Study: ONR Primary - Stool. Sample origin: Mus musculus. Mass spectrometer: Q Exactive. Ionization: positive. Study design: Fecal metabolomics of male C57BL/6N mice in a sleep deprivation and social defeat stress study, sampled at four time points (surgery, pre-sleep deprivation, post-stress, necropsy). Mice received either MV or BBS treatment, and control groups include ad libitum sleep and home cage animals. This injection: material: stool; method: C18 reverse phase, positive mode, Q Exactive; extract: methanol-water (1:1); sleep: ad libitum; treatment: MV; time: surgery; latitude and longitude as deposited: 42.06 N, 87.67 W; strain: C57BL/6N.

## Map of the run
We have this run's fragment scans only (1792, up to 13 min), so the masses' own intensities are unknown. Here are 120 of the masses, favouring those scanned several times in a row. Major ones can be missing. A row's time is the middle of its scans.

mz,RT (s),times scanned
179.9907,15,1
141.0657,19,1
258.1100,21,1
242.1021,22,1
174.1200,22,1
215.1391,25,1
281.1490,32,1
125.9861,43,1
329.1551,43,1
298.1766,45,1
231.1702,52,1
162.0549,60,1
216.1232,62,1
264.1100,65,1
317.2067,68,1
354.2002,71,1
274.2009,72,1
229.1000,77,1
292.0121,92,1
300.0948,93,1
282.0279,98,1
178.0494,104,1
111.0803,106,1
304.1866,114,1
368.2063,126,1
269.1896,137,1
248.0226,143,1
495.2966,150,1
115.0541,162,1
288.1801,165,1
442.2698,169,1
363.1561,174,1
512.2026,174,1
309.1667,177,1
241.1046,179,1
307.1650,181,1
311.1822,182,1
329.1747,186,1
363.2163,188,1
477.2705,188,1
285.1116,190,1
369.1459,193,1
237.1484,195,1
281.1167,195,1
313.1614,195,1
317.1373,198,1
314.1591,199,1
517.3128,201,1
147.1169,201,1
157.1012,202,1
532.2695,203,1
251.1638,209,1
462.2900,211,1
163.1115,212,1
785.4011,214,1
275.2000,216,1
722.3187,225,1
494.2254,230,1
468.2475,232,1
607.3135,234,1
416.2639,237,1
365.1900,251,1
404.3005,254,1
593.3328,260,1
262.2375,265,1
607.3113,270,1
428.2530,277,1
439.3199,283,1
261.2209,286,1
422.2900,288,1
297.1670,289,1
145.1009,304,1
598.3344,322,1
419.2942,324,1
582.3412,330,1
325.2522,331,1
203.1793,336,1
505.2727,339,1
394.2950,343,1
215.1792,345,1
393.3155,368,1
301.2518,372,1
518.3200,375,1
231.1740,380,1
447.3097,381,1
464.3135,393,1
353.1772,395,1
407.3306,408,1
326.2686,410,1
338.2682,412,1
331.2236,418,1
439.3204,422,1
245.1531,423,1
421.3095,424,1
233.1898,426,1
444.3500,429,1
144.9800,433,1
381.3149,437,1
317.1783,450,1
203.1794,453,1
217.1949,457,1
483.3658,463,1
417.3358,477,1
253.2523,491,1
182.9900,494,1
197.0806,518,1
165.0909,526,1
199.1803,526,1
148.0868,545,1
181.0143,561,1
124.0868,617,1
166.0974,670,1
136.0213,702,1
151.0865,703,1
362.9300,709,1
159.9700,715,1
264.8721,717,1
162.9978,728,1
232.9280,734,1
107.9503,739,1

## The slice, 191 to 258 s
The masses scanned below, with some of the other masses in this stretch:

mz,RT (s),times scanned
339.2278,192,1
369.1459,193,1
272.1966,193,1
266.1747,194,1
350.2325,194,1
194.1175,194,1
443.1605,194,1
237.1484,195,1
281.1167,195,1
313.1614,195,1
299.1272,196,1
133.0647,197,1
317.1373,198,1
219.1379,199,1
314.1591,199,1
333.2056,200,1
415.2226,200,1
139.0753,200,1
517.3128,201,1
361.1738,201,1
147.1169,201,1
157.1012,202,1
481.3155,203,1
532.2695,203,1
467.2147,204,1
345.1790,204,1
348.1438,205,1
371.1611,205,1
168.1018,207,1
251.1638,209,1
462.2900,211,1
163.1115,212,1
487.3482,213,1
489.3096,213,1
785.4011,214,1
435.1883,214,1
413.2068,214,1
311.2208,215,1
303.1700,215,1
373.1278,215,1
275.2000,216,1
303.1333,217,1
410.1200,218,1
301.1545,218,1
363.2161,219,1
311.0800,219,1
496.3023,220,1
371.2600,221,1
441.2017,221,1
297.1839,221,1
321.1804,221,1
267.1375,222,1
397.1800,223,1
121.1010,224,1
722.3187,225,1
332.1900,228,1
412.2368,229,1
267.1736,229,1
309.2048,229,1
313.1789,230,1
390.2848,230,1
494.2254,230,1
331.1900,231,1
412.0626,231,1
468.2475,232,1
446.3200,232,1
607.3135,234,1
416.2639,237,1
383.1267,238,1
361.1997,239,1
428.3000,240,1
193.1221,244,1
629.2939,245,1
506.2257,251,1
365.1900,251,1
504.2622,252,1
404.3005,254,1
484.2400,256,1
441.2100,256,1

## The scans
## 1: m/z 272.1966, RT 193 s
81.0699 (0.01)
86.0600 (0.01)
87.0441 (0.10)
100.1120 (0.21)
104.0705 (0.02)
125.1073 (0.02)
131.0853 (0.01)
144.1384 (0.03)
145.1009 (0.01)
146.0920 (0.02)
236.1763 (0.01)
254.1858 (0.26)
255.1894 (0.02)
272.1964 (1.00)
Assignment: Best ion formula, uncertain: C13H26N3O3+. (p = 0.82).
Peak assignments: 272.1964: precursor | 254.1858: C13H24N3O2+ | 146.0920: C5H12N3O2+ | 145.1009: C11H13+ | 144.1384: C8H18NO+ | 131.0853: C10H11+ | 125.1073: C7H13N2+ | 104.0705: C4H10NO2+ | 100.1120: C6H14N+ | 87.0441: C4H7O2+ | 86.0600: C4H8NO+ | 81.0699: C6H9+

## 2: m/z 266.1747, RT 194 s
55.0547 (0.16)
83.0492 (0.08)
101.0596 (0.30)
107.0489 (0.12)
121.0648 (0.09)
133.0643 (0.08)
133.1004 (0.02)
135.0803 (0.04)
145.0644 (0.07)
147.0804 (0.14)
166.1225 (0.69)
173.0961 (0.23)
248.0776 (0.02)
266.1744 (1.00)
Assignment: Composition C15H24NO3+; not identified further. (p = 0.98).
Peak assignments: 266.1744: precursor | 173.0961: C12H13O+ | 166.1225: C10H16NO+ | 147.0804: C10H11O+ | 145.0644: C10H9O+ | 135.0803: C9H11O+ | 133.0643: C9H9O+ | 121.0648: C8H9O+ | 107.0489: C7H7O+ | 101.0596: C5H9O2+ | 83.0492: C5H7O+ | 55.0547: C4H7+

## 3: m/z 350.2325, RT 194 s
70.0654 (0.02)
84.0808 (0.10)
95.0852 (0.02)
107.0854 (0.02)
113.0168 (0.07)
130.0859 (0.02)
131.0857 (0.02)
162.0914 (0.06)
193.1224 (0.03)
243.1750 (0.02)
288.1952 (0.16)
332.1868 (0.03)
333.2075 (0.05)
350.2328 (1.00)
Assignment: Composition C20H32NO4+; not identified further. (p = 0.96).
Peak assignments: 350.2328: precursor | 288.1952: C18H26NO2+ | 243.1750: C17H23O+ | 193.1224: C12H17O2+ | 162.0914: C10H12NO+ | 131.0857: C10H11+ | 130.0859: C6H12NO2+ | 107.0854: C8H11+ | 95.0852: C7H11+ | 84.0808: C5H10N+ | 70.0654: C4H8N+

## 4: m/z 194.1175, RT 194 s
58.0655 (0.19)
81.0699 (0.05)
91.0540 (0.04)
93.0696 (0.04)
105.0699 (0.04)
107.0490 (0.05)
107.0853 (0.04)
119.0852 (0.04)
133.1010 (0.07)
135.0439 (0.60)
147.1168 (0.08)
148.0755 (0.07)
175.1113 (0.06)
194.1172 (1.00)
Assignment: Composition C11H16NO2+; not identified further. (p = 0.98).
Peak assignments: 194.1172: precursor | 148.0755: C9H10NO+ | 135.0439: C8H7O2+ | 133.1010: C10H13+ | 119.0852: C9H11+ | 107.0853: C8H11+ | 107.0490: C7H7O+ | 105.0699: C8H9+ | 93.0696: C7H9+ | 91.0540: C7H7+ | 81.0699: C6H9+ | 58.0655: C3H8N+

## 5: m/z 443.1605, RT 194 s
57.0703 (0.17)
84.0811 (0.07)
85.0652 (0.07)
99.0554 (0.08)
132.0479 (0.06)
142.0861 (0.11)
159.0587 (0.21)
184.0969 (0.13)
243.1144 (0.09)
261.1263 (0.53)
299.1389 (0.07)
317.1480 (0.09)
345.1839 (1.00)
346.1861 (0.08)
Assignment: C16H32N2O8PS+; most likely C16H31N2O8PS as [M+H]+. No structure assigned. (p = 0.91). Class: Carboxylic acids and derivatives.
Peak assignments: 345.1839: C16H29N2O4S+ | 317.1480: C10H26N2O7P+ | 261.1263: C11H21N2O3S+ | 243.1144: C12H20O3P+ | 184.0969: C9H14NO3+ | 159.0587: C6H11N2OS+ | 142.0861: C7H12NO2+ | 132.0479: C5H10NOS+ | 99.0554: C4H7N2O+ | 85.0652: C5H9O+ | 84.0811: C5H10N+ | 57.0703: C4H9+

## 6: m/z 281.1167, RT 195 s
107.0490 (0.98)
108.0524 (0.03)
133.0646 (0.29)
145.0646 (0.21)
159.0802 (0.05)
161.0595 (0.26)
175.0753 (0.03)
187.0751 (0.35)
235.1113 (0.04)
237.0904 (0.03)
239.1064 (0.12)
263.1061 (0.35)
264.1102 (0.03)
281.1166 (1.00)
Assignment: Composition C18H17O3+; not identified further. (p = 1.00).
Peak assignments: 281.1166: precursor | 263.1061: C18H15O2+ | 239.1064: C16H15O2+ | 235.1113: C17H15O+ | 187.0751: C12H11O2+ | 161.0595: C10H9O2+ | 159.0802: C11H11O+ | 145.0646: C10H9O+ | 133.0646: C9H9O+ | 107.0490: C7H7O+

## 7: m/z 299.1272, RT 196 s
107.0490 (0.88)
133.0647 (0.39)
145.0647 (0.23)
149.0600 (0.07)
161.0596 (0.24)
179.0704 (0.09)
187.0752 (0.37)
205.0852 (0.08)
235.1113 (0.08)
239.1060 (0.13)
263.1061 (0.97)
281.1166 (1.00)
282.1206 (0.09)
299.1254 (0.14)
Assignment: [M+H]+ of Enterolactone (C18H18O4); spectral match. O=C1OCC(Cc2cccc(O)c2)C1Cc1cccc(O)c1.
Peak assignments: 299.1254: precursor | 281.1166: C18H17O3+ | 263.1061: C18H15O2+ | 239.1060: C16H15O2+ | 235.1113: C17H15O+ | 205.0852: C12H13O3+ | 187.0752: C12H11O2+ | 179.0704: C10H11O3+ | 161.0596: C10H9O2+ | 149.0600: C9H9O2+ | 145.0647: C10H9O+ | 133.0647: C9H9O+ | 107.0490: C7H7O+ (*Cc1cccc(O)c1)

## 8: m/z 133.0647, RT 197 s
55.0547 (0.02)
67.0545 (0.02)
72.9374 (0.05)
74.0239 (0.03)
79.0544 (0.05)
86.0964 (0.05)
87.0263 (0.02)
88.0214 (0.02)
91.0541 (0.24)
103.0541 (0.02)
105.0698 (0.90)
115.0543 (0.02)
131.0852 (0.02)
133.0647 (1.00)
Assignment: Composition C9H9O+; not identified further. (p = 1.00).
Peak assignments: 133.0647: precursor | 105.0698: C8H9+ | 91.0541: C7H7+ | 79.0544: C6H7+

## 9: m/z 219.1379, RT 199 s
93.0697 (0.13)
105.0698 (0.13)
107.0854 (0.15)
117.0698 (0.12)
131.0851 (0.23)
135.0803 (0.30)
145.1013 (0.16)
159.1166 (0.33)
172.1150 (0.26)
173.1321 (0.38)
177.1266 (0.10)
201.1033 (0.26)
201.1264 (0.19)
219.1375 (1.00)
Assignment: Precursor ion composition C14H19O2+; no structure assigned.
Peak assignments: 219.1375: precursor | 201.1264: C14H17O+ | 177.1266: C12H17O+ | 173.1321: C13H17+ | 159.1166: C12H15+ | 145.1013: C11H13+ | 135.0803: C9H11O+ | 131.0851: C10H11+ | 117.0698: C9H9+ | 107.0854: C8H11+ | 105.0698: C8H9+ | 93.0697: C7H9+

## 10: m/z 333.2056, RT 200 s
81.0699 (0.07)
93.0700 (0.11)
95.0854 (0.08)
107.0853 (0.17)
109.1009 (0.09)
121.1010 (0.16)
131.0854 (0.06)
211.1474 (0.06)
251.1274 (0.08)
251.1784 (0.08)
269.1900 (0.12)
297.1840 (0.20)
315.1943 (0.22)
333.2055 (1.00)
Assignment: Composition C20H29O4+; not identified further. (p = 1.00).
Peak assignments: 333.2055: precursor | 315.1943: C20H27O3+ | 297.1840: C20H25O2+ | 269.1900: C19H25O+ | 251.1784: C19H23+ | 251.1274: C14H19O4+ | 211.1474: C16H19+ | 131.0854: C10H11+ | 121.1010: C9H13+ | 109.1009: C8H13+ | 107.0853: C8H11+ | 95.0854: C7H11+ | 93.0700: C7H9+ | 81.0699: C6H9+

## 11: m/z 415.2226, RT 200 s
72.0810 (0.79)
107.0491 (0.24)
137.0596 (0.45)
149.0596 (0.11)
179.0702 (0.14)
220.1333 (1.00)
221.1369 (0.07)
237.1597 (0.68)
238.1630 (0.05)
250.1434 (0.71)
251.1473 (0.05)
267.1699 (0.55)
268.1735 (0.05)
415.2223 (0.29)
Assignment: C23H31N2O5+; most likely C23H30N2O5 as [M+H]+. No structure assigned. (p = 1.00). Class: Phenols.
Structure candidates for C23H30N2O5 [M+H]+, most likely first: COc1cc(CCC(=O)NCCCCNC(=O)CCc2ccc(O)cc2)ccc1O (in silico) 21% | other 79%
Peak assignments: 415.2223: precursor | 267.1699: C14H23N2O3+ | 250.1434: C14H20NO3+ | 237.1597: C13H21N2O2+ | 220.1333: C13H18NO2+ | 179.0702: C10H11O3+ | 149.0596: C9H9O2+ | 137.0596: C8H9O2+ | 107.0491: C7H7O+ | 72.0810: C4H10N+

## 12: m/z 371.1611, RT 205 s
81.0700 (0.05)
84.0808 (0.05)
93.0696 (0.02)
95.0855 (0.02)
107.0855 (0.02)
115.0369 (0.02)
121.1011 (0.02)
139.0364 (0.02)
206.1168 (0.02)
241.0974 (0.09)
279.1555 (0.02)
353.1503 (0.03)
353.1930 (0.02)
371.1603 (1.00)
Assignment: Mass differences fit H2O to 353.1503. Low-mass fragments fit 121.1011 C9H13+, 107.0855 C8H11+, 95.0855 C7H11+, 93.0696 C7H9+, 84.0808 C5H10N+, 81.0700 C6H9+. Often a marker: 84.0808 (lysine or pipecolate immonium); isomers are possible. Formula candidates: C20H23N2O5+, score 0.20. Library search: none.

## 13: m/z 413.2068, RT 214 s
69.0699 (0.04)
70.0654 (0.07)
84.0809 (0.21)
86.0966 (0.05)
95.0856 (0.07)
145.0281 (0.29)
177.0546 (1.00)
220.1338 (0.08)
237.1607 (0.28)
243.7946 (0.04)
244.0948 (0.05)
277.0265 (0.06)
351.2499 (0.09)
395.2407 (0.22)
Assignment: C23H29N2O5+; most likely C23H28N2O5 as [M+H]+. No structure assigned. (p = 0.88). Class: Cinnamic acids and derivatives.
Structure candidates for C23H28N2O5 [M+H]+, most likely first: COc1cc(C=CC(=O)NCCCCNC(=O)CCc2ccc(O)cc2)ccc1O (in silico) 16% | COc1cc(C=CC(=O)N(CCCCN)C(=O)CCc2ccc(O)cc2)ccc1O (in silico) 4% | other 80%
Peak assignments: 220.1338: C13H18NO2+ | 177.0546: C10H9O3+ | 145.0281: C9H5O2+ | 95.0856: C7H11+ | 86.0966: C5H12N+ | 84.0809: C5H10N+ | 70.0654: C4H8N+ | 69.0699: C5H9+

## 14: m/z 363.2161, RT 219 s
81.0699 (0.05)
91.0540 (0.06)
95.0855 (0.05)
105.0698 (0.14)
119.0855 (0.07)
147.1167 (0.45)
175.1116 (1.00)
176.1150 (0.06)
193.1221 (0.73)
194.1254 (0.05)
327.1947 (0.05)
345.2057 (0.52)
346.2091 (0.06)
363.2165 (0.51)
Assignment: Composition C21H31O5+; not identified further. (p = 1.00).
Peak assignments: 363.2165: precursor | 345.2057: C21H29O4+ | 327.1947: C21H27O3+ | 193.1221: C12H17O2+ | 175.1116: C12H15O+ | 147.1167: C11H15+ | 119.0855: C9H11+ | 105.0698: C8H9+ | 95.0855: C7H11+ | 91.0540: C7H7+ | 81.0699: C6H9+

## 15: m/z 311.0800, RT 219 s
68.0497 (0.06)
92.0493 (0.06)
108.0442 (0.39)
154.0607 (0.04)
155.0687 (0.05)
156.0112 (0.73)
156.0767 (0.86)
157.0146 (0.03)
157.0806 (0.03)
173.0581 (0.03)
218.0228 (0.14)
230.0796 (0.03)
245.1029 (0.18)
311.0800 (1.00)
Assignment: Neutral formula C12H14N4O4S ([M+H]+); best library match Sulfadimethoxine, SMILES COc1cc(NS(=O)(=O)c2ccc(N)cc2)nc(OC)n1. Ambiguous: Sulfadoxine (COc1ncnc(NS(=O)(=O)c2ccc(N)cc2)c1OC) fits too.
Peak assignments: 311.0800: precursor | 245.1029: C12H13N4O2+ | 218.0228: C6H8N3O4S+ | 156.0767: C6H10N3O2+ | 156.0112: C6H6NO2S+ | 154.0607: C6H8N3O2+ | 108.0442: C6H6NO+ | 92.0493: C6H6N+

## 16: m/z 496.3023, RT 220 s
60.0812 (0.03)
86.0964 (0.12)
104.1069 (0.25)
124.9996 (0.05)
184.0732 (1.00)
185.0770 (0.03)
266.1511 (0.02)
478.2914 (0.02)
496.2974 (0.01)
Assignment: [M+H]+ of PC 15:0, C23H46NO8P. (p = 0.95).
Peak assignments: 496.2974: precursor | 184.0732: C5H15NO4P+ | 124.9996: C2H6O4P+ | 104.1069: C5H14NO+ | 86.0964: C5H12N+

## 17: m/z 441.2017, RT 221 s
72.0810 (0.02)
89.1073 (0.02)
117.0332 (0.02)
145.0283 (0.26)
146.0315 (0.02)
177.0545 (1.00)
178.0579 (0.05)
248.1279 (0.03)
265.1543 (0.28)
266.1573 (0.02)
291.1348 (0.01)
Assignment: Putatively Diferuloyl putrescine (C24H28N2O6, [M+H]+): C(=O)(C=Cc1ccc(O)c(OC)c1)NCCCCNC(=O)C=Cc1ccc(O)c(OC)c1.
Peak assignments: 291.1348: C15H19N2O4+ (*C(=O)NCCCCNC(=O)C=Cc1ccc(O)c(OC)c1) | 265.1543: C14H21N2O3+ (*NCCCCNC(=O)C=Cc1ccc(O)c(OC)c1) | 248.1279: C14H18NO3+ (*CCCCNC(=O)C=Cc1ccc(O)c(OC)c1) | 177.0545: C10H9O3+ feruloyl acylium | 145.0283: C9H5O2+ | 117.0332: C8H5O+

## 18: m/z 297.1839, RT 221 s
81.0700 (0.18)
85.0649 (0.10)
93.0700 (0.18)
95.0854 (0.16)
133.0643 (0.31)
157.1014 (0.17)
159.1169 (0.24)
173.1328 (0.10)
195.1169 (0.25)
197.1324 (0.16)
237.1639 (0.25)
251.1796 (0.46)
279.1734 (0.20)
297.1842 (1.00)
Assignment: Precursor ion composition C20H25O2+; no structure assigned.
Peak assignments: 297.1842: precursor | 279.1734: C20H23O+ | 251.1796: C19H23+ | 237.1639: C18H21+ | 197.1324: C15H17+ | 195.1169: C15H15+ | 173.1328: C13H17+ | 159.1169: C12H15+ | 157.1014: C12H13+ | 133.0643: C9H9O+ | 95.0854: C7H11+ | 93.0700: C7H9+ | 85.0649: C5H9O+ | 81.0700: C6H9+

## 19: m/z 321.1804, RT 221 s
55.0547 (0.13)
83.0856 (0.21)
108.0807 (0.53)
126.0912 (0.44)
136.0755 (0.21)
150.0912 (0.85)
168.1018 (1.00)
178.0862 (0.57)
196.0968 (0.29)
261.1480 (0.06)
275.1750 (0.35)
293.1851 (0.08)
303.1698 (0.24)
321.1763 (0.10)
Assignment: C17H25N2O4+; most likely C17H24N2O4 as [M+H]+. No structure assigned. (p = 0.92).
Peak assignments: 303.1698: C17H23N2O3+ | 293.1851: C16H25N2O3+ | 275.1750: C16H23N2O2+ | 261.1480: C16H21O3+ | 196.0968: C10H14NO3+ | 178.0862: C10H12NO2+ | 168.1018: C9H14NO2+ | 150.0912: C9H12NO+ | 136.0755: C8H10NO+ | 126.0912: C7H12NO+ | 108.0807: C7H10N+ | 83.0856: C6H11+ | 55.0547: C4H7+

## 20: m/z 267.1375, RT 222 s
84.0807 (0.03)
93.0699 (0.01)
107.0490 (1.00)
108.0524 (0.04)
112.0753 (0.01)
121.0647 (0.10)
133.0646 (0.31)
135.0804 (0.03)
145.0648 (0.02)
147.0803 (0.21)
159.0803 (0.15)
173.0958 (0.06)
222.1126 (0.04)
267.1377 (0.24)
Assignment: Composition C18H19O2+; not identified further. (p = 1.00).
Peak assignments: 267.1377: precursor | 173.0958: C12H13O+ | 159.0803: C11H11O+ | 147.0803: C10H11O+ | 133.0646: C9H9O+ | 121.0647: C8H9O+ | 107.0490: C7H7O+

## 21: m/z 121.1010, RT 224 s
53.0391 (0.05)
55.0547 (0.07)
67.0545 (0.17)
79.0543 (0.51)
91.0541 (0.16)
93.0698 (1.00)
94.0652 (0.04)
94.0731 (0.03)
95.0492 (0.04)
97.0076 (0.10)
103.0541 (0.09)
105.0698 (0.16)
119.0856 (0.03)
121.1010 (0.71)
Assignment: Composition C9H13+; not identified further. (p = 1.00).
Peak assignments: 121.1010: precursor | 105.0698: C8H9+ | 93.0698: C7H9+ | 91.0541: C7H7+ | 79.0543: C6H7+ | 67.0545: C5H7+ | 55.0547: C4H7+ | 53.0391: C4H5+

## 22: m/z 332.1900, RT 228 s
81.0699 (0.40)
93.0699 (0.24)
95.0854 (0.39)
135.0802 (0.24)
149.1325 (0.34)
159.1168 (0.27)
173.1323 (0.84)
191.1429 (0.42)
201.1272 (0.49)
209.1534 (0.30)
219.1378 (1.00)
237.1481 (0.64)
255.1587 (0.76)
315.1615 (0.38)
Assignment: Composition C16H30NO4S+; not identified further. (p = 0.90).
Peak assignments: 315.1615: C16H27O4S+ | 255.1587: C14H23O4+ | 237.1481: C14H21O3+ | 219.1378: C14H19O2+ | 209.1534: C13H21O2+ | 201.1272: C14H17O+ | 191.1429: C13H19O+ | 173.1323: C13H17+ | 159.1168: C12H15+ | 149.1325: C11H17+ | 135.0802: C9H11O+ | 95.0854: C7H11+ | 93.0699: C7H9+ | 81.0699: C6H9+

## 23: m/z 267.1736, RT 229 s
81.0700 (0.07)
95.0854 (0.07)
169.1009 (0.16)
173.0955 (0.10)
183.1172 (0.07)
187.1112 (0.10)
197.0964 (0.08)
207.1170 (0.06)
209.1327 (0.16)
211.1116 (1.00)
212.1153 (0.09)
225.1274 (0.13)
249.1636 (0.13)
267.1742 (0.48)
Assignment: Composition C19H23O+; not identified further. (p = 0.99).
Peak assignments: 267.1742: precursor | 249.1636: C19H21+ | 225.1274: C16H17O+ | 211.1116: C15H15O+ | 209.1327: C16H17+ | 207.1170: C16H15+ | 197.0964: C14H13O+ | 187.1112: C13H15O+ | 183.1172: C14H15+ | 173.0955: C12H13O+ | 169.1009: C13H13+ | 95.0854: C7H11+ | 81.0700: C6H9+

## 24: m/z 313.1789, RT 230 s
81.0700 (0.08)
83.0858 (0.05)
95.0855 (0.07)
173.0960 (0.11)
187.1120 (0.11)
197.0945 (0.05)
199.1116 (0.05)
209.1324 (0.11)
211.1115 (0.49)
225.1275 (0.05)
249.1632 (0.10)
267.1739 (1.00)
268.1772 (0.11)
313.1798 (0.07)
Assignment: Composition C20H25O3+; not identified further. (p = 1.00).
Peak assignments: 313.1798: precursor | 267.1739: C19H23O+ | 249.1632: C19H21+ | 225.1275: C16H17O+ | 211.1115: C15H15O+ | 209.1324: C16H17+ | 199.1116: C14H15O+ | 187.1120: C13H15O+ | 173.0960: C12H13O+ | 95.0855: C7H11+ | 83.0858: C6H11+ | 81.0700: C6H9+

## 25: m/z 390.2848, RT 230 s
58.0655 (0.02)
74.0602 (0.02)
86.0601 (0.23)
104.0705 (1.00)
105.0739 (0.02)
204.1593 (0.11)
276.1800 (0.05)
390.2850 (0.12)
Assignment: Best ion formula, uncertain: C20H40NO6+. Another ion of the same compound would help confirm this. (p = 0.76).
Peak assignments: 390.2850: precursor | 276.1800: C13H26NO5+ | 204.1593: C10H22NO3+

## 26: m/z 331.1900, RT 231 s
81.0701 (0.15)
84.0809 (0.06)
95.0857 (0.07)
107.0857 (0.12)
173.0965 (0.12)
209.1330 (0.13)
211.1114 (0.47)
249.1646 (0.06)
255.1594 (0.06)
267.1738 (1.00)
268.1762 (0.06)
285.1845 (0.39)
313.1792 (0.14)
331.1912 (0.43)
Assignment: Tentatively 15-Hydroxy-7-oxodehydroabietic acid, CC(C)(O)c1ccc2c(c1)C(=O)CC1C(C)(C(=O)O)CCCC21C or a related isomer (C20H26O4, [M+H]+). (p = 0.64). Class: Prenol lipids.
Structure candidates for C20H26O4 [M+H]+, most likely first: 15-Hydroxy-7-oxodehydroabietic acid, CC(C)(O)c1ccc2c(c1)C(=O)CC1C(C)(C(=O)O)CCCC21C 23% | C=C(CO)c1ccc2c(c1)C(O)CC1C(C)(C(=O)O)CCCC21C 12% | other 65%
Peak assignments: 331.1912: precursor | 313.1792: C20H25O3+ | 285.1845: C19H25O2+ | 267.1738: C19H23O+ | 255.1594: C14H23O4+ | 249.1646: C19H21+ | 211.1114: C15H15O+ | 209.1330: C16H17+ | 173.0965: C12H13O+ | 107.0857: C8H11+ | 95.0857: C7H11+ | 81.0701: C6H9+

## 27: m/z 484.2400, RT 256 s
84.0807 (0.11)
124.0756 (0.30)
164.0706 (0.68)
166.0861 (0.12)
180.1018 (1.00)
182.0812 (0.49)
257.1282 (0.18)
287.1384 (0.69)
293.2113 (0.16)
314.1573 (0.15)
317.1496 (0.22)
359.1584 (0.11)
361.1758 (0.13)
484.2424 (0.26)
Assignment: Low-mass fragments fit 124.0756 C7H10NO+, 84.0807 C5H10N+. No formula scored well. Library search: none.

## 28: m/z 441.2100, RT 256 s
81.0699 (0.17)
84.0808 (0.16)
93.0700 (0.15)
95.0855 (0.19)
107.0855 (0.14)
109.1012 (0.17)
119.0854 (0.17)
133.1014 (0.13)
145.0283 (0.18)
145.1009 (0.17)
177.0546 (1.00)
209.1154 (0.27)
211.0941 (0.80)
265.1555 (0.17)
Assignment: Low-mass fragments fit 145.1009 C11H13+, 133.1014 C10H13+, 119.0854 C9H11+, 109.1012 C8H13+, 107.0855 C8H11+, 95.0855 C7H11+, 93.0700 C7H9+, 84.0808 C5H10N+, 81.0699 C6H9+. Often a marker: 84.0808 (lysine or pipecolate immonium); isomers are possible. Formula candidates: C16H34N4O8P+, score 0.10. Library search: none.

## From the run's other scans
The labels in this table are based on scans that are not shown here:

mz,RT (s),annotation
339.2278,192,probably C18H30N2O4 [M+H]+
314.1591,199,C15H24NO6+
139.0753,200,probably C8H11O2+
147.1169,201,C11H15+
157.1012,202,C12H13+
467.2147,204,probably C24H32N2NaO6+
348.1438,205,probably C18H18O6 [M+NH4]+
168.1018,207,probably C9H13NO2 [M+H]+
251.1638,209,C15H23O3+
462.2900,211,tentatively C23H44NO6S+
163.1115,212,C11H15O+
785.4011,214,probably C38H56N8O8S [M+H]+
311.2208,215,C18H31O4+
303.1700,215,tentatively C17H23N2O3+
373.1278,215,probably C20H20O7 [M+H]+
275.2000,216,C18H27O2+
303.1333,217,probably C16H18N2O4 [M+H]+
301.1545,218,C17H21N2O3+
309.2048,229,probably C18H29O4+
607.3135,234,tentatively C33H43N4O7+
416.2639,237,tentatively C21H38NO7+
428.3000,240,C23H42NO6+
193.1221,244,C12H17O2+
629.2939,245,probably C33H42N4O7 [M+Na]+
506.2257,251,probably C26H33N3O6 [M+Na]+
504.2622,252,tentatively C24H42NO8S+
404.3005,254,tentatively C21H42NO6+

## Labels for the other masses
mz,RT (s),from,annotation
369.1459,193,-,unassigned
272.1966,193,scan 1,tentatively C13H26N3O3+
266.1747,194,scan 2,C15H24NO3+
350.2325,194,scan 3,C20H32NO4+
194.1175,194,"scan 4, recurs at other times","C11H16NO2+ (perhaps background, or a peak's tail)"
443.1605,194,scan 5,probably C16H31N2O8PS [M+H]+
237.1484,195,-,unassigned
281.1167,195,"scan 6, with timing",probably [M+H-H2O]+ of the molecule that gives 299.1272 (putatively Enterolactone)
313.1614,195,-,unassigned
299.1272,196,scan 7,"putatively Enterolactone, C18H18O4 [M+H]+"
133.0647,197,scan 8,C9H9O+
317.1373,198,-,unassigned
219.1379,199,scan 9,C14H19O2+
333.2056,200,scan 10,C20H29O4+
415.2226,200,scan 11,probably C23H30N2O5 [M+H]+
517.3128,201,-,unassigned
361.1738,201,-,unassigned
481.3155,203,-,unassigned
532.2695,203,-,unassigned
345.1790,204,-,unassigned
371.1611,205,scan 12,unassigned
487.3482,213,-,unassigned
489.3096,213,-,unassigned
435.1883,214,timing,probably [M+Na]+ of the molecule that gives 413.2068 (C23H28N2O5)
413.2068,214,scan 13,probably C23H28N2O5 [M+H]+
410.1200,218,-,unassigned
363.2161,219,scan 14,C21H31O5+
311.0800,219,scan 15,"putatively Sulfadimethoxine or an isomer, C12H14N4O4S [M+H]+, often an added standard"
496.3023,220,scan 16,"PC 15:0, C23H46NO8P [M+H]+"
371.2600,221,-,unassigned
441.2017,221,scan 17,"putatively Diferuloyl putrescine, C24H28N2O6 [M+H]+"
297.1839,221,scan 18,C20H25O2+
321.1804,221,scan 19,probably C17H24N2O4 [M+H]+
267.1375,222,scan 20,C18H19O2+
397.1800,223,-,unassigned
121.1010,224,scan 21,C9H13+
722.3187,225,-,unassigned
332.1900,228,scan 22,C16H30NO4S+
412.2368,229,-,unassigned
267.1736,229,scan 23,C19H23O+
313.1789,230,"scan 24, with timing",probably [M+H-H2O]+ of the molecule that gives 331.1900 (tentatively 15-Hydroxy-7-oxodehydroabietic acid or an isomer)
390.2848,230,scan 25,tentatively C20H40NO6+
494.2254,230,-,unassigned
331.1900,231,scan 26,"tentatively 15-Hydroxy-7-oxodehydroabietic acid or an isomer, C20H26O4 [M+H]+"
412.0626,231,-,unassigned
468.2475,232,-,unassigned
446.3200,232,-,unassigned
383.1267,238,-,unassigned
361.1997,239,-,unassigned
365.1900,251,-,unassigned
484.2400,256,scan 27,unassigned
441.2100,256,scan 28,unassigned

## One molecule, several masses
- At 196 s, 2 masses probably come from one molecule, putatively Enterolactone (C18H18O4): 299.1272 [M+H]+ and 281.1167 [M+H-H2O]+.
- At 214 s, 2 masses probably come from one molecule, C23H28N2O5: 413.2068 [M+H]+ and 435.1883 [M+Na]+.
- At 231 s, 2 masses probably come from one molecule, tentatively 15-Hydroxy-7-oxodehydroabietic acid or an isomer (C20H26O4): 331.1900 [M+H]+ and 313.1789 [M+H-H2O]+.